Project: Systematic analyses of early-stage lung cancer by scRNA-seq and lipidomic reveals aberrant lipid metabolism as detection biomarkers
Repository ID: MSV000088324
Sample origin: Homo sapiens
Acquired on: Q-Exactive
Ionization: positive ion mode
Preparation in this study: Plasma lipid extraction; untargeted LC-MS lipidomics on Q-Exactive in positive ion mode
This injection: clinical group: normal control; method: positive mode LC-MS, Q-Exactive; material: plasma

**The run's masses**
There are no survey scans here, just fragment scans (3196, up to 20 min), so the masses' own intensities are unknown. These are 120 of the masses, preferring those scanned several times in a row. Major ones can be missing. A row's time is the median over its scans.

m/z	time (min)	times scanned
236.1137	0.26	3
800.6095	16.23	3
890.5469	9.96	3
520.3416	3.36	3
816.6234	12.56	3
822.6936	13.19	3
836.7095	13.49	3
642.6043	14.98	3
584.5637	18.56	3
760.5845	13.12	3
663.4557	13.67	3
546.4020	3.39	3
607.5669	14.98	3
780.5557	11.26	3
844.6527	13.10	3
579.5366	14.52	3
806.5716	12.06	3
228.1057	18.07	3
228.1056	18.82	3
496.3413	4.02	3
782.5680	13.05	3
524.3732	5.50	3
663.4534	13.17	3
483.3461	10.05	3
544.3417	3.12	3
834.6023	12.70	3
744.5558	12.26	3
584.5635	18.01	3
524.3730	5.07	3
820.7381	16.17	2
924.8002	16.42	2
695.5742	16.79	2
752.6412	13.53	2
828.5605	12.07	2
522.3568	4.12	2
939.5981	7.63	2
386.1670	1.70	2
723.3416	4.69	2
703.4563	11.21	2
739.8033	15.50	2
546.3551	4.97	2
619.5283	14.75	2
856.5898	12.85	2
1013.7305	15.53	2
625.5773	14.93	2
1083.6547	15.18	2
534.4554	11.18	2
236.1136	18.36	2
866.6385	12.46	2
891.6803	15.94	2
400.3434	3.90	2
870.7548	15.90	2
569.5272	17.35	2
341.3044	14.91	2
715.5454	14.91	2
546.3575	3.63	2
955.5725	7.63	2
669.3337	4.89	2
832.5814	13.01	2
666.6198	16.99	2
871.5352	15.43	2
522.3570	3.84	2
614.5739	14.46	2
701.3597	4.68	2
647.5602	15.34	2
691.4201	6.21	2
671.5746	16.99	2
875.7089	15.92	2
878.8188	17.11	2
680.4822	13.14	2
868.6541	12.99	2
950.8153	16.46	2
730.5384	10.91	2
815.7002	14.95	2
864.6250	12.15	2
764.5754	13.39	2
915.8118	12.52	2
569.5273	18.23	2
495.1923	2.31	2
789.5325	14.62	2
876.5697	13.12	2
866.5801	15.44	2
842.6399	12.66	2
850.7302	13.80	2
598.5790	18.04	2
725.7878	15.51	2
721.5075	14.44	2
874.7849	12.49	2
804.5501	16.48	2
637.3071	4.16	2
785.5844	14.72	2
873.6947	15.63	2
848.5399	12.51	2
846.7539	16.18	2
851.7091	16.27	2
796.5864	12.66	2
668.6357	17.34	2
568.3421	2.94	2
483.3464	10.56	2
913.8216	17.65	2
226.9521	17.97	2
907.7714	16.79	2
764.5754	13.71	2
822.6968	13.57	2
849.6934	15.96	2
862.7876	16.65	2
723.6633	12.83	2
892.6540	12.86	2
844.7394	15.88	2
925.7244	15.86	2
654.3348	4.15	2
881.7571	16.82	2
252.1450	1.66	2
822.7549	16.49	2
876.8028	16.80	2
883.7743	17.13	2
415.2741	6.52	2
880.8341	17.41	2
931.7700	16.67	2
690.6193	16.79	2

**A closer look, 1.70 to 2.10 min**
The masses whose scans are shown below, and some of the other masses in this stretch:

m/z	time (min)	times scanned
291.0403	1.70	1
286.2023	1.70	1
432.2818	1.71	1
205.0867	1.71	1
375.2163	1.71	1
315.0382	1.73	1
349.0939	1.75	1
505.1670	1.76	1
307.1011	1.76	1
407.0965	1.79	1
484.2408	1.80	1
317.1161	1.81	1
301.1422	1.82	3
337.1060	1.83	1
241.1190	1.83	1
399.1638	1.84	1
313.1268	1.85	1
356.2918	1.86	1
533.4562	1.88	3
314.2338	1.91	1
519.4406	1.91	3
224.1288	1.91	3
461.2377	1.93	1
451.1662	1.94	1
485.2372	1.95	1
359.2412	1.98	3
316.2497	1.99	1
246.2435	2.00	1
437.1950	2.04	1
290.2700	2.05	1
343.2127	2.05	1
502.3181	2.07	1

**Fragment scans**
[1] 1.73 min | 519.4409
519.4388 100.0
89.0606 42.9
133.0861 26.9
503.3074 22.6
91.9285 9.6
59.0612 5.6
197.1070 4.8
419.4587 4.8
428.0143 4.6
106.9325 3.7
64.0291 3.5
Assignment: Fragments with one fitting formula: 89.0606 C4H9O2+, 59.0612 C2H7N2+. Often a marker: 89.0606 (polyethylene glycol unit); isomers are possible. No confident formula. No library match.

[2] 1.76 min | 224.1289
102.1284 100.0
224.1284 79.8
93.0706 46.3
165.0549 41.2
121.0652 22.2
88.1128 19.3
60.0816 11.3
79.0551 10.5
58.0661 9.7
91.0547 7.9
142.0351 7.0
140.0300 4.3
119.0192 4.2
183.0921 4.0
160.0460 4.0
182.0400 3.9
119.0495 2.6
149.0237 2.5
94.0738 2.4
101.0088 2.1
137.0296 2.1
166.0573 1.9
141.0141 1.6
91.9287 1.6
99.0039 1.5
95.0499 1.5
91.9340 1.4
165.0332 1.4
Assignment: Ion formula C12H18NO3+; adduct and structure open.
Peak assignments:
224.1284 C12H18NO3+ precursor
165.0549 C9H9O3+ loss of C3H9N
121.0652 C8H9O+
93.0706 C7H9+
91.0547 C7H7+
88.1128 C5H14N+
79.0551 C6H7+
60.0816 C3H10N+
58.0661 C3H8N+

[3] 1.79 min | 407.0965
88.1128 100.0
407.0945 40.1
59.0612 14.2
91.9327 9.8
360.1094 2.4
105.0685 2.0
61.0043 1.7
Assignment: Ion formula C14H24KO11+; adduct and structure open. This ion alone may not settle the call. Some main peaks are unassigned, so the spectrum may be mixed.

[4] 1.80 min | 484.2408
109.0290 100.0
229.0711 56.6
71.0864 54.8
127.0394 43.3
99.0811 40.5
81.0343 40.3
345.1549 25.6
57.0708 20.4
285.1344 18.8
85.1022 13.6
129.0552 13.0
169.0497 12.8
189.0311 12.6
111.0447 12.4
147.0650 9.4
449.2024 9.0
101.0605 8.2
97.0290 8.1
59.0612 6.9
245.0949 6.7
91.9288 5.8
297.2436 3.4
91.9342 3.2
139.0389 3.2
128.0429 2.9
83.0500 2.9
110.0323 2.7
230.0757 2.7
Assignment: Tentatively CCCCCC(=O)OC1C(O)C(OCC(O)C(O)CO)OC(COC(C)=O)C1OC(C)=O or a related isomer (C20H34O12, [M+NH4]+). Class: Saccharolipids.
Peak assignments:
449.2024 C20H33O11+ loss of H2O + NH3
229.0711 C10H13O6+
169.0497 C8H9O4+
147.0650 C6H11O4+
129.0552 C6H9O3+
127.0394 C6H7O3+
111.0447 C6H7O2+
109.0290 C6H5O2+
101.0605 C5H9O2+
99.0811 C6H11O+
97.0290 C5H5O2+
85.1022 C6H13+
81.0343 C5H5O+
71.0864 C5H11+
57.0708 C4H9+
Ranked candidates for C20H34O12 [M+NH4]+:
0.07 CCCCCC(=O)OC1C(O)C(OCC(O)C(O)CO)OC(COC(C)=O)C1OC(C)=O
0.04 CCCCCC(=O)OC1C(O)C(COC(C)=O)OC(OCC(O)C(O)CO)C1OC(C)=O (in silico)
0.04 CCCCCC(=O)OC1C(OCC(O)C(O)CO)OC(COC(C)=O)C(O)C1OC(C)=O
0.85 other

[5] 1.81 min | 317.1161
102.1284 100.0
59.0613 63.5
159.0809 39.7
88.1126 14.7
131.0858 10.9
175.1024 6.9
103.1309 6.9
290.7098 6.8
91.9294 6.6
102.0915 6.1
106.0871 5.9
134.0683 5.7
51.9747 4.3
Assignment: Fragments with one fitting formula: 131.0858 C10H11+, 106.0871 C4H12NO2+, 102.1284 C6H16N+, 88.1126 C5H14N+, 59.0613 C2H7N2+. No confident formula. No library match.

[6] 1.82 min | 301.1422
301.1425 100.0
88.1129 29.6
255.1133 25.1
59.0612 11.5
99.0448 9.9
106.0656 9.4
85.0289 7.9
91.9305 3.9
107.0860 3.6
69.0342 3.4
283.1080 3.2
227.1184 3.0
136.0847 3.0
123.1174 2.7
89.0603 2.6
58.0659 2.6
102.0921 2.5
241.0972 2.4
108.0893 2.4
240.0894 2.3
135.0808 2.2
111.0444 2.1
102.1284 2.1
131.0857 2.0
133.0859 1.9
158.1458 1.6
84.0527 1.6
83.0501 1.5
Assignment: Fragments with one fitting formula: 131.0857 C10H11+, 123.1174 C9H15+, 107.0860 C8H11+, 106.0656 C7H8N+, 102.1284 C6H16N+, 102.0921 C5H12NO+, 99.0448 C5H7O2+, 89.0603 C4H9O2+, 88.1129 C5H14N+, 85.0289 C4H5O2+, 69.0342 C4H5O+, 59.0612 C2H7N2+, 58.0659 C3H8N+. Ranked ion formulas (unconfirmed): C14H17N6O2+ 0.16. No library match.

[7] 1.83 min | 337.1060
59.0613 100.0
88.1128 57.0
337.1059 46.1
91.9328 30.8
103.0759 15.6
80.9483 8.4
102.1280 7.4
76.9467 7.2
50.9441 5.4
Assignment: Tentative composition C15H22KO6+. This ion alone may not settle the call. Some main peaks are unassigned, so the spectrum may be mixed.

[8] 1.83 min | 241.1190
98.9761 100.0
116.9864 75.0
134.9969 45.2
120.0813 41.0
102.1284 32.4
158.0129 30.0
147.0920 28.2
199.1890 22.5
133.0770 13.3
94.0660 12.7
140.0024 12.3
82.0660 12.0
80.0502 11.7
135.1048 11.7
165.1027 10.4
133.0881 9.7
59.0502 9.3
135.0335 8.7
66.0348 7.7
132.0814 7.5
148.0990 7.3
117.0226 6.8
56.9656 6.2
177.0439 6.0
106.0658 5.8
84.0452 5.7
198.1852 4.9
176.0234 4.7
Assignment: Probably not a sample metabolite as such: calcium adduct ion, CaC5H21N4O4+.

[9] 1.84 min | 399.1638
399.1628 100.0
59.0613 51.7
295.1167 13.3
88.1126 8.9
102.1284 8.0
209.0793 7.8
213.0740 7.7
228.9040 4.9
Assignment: Fragments with one fitting formula: 102.1284 C6H16N+, 88.1126 C5H14N+, 59.0613 C2H7N2+. Ranked ion formulas (unconfirmed): C15H23N6O7+ 0.29. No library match.

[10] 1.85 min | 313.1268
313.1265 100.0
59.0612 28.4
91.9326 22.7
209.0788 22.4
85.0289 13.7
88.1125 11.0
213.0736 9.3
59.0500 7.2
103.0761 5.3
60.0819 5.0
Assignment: Fragments with one fitting formula: 103.0761 C5H11O2+, 88.1125 C5H14N+, 85.0289 C4H5O2+, 60.0819 C3H10N+, 59.0612 C2H7N2+, 59.0500 C3H7O+. Often a marker: 85.0289 (the acylcarnitine marker); isomers are possible. No confident formula. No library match.

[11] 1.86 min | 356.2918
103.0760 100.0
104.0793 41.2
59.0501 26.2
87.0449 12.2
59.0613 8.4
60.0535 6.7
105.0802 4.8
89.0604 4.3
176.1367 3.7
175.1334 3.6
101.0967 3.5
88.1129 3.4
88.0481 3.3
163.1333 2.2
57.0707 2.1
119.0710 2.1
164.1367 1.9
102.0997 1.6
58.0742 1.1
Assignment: Fragments with one fitting formula: 103.0760 C5H11O2+, 87.0449 C4H7O2+, 59.0613 C2H7N2+, 59.0501 C3H7O+. No confident formula. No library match.

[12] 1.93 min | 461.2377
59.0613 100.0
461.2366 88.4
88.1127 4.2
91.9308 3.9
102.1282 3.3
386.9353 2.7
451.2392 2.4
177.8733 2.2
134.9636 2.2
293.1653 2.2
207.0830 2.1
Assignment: Fragments with one fitting formula: 59.0613 C2H7N2+. Ranked ion formulas (unconfirmed): C27H33N4OS+ 0.15. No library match.

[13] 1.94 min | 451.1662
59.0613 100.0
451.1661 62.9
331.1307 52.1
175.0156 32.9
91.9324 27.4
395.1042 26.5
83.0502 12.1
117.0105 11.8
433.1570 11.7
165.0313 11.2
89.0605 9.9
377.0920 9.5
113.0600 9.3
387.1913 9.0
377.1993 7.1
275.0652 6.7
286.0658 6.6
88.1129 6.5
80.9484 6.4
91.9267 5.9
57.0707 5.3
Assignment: Neutral losses: H2O to 433.1570, C4H8 to 395.1042. Fragments with one fitting formula: 89.0605 C4H9O2+, 88.1129 C5H14N+, 83.0502 C5H7O+, 59.0613 C2H7N2+, 57.0707 C4H9+. No confident formula. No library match.

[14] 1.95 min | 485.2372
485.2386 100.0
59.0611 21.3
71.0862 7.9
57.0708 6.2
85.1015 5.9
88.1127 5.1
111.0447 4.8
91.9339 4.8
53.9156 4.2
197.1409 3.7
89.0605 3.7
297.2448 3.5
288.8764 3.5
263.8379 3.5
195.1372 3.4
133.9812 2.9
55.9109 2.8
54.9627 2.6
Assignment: Fragments with one fitting formula: 89.0605 C4H9O2+, 88.1127 C5H14N+, 85.1015 C6H13+, 71.0862 C5H11+, 59.0611 C2H7N2+, 57.0708 C4H9+. Often a marker: 89.0605 (polyethylene glycol unit); isomers are possible. No confident formula. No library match.

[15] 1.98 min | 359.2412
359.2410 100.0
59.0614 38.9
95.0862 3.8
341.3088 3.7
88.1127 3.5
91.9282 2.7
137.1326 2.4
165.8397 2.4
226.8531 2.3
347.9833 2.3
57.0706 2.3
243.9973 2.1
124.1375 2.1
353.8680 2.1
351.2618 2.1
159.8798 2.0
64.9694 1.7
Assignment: Ion formula C17H36NaO6+; adduct and structure open. This ion alone may not settle the call.

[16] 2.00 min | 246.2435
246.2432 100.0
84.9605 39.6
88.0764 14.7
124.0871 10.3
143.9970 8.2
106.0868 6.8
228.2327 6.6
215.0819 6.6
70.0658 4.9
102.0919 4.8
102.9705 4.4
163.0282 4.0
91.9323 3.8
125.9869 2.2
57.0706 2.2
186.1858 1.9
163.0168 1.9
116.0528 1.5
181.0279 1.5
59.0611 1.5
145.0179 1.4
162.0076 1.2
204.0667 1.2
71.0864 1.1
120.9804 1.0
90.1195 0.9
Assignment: Ion formula C14H32NO2+; adduct and structure open.

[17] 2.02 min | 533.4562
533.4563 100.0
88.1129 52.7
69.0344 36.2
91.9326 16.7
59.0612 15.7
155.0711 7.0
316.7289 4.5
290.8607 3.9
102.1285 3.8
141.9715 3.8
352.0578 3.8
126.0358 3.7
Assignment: Ion formula C32H62NaO4+; adduct and structure open. This ion alone may not settle the call.

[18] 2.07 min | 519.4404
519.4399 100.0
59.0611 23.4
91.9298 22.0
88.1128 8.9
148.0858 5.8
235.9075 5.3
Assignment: Ion formula C31H60NaO4+; adduct and structure open. This ion alone may not settle the call.

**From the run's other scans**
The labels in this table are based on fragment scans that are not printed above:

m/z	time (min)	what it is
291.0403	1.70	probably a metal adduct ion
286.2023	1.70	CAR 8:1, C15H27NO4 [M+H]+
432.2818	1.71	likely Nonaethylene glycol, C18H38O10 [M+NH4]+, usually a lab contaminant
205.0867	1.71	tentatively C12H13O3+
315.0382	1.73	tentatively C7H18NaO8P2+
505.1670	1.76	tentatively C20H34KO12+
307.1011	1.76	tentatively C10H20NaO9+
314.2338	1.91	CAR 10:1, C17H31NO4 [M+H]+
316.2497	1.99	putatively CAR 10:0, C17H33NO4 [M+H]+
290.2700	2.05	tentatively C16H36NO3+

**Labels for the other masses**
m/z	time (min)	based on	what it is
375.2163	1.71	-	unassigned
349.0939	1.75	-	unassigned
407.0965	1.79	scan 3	probably C14H24KO11+ (the spectrum may be mixed)
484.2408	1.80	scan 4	tentatively CCCCCC(=O)OC1C(O)C(OCC(O)C(O)CO)OC(COC(C)=O)C1OC(C)=O or an isomer, C20H34O12 [M+NH4]+
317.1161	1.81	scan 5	unassigned
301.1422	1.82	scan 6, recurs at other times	unassigned (perhaps background, or a peak's tail)
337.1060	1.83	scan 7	tentatively C15H22KO6+ (the spectrum may be mixed)
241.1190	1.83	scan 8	probably a calcium adduct ion
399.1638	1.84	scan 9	unassigned
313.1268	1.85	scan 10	unassigned
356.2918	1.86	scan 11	unassigned
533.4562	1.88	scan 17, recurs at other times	probably C32H62NaO4+ (perhaps background, or a peak's tail)
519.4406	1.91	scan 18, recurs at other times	probably C31H60NaO4+ (perhaps background, or a peak's tail)
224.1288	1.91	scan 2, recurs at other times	C12H18NO3+ (perhaps background, or a peak's tail)
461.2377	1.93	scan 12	unassigned
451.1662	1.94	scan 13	unassigned
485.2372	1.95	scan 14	unassigned
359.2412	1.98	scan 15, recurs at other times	probably C17H36NaO6+ (perhaps background, or a peak's tail)
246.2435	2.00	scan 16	probably C14H32NO2+
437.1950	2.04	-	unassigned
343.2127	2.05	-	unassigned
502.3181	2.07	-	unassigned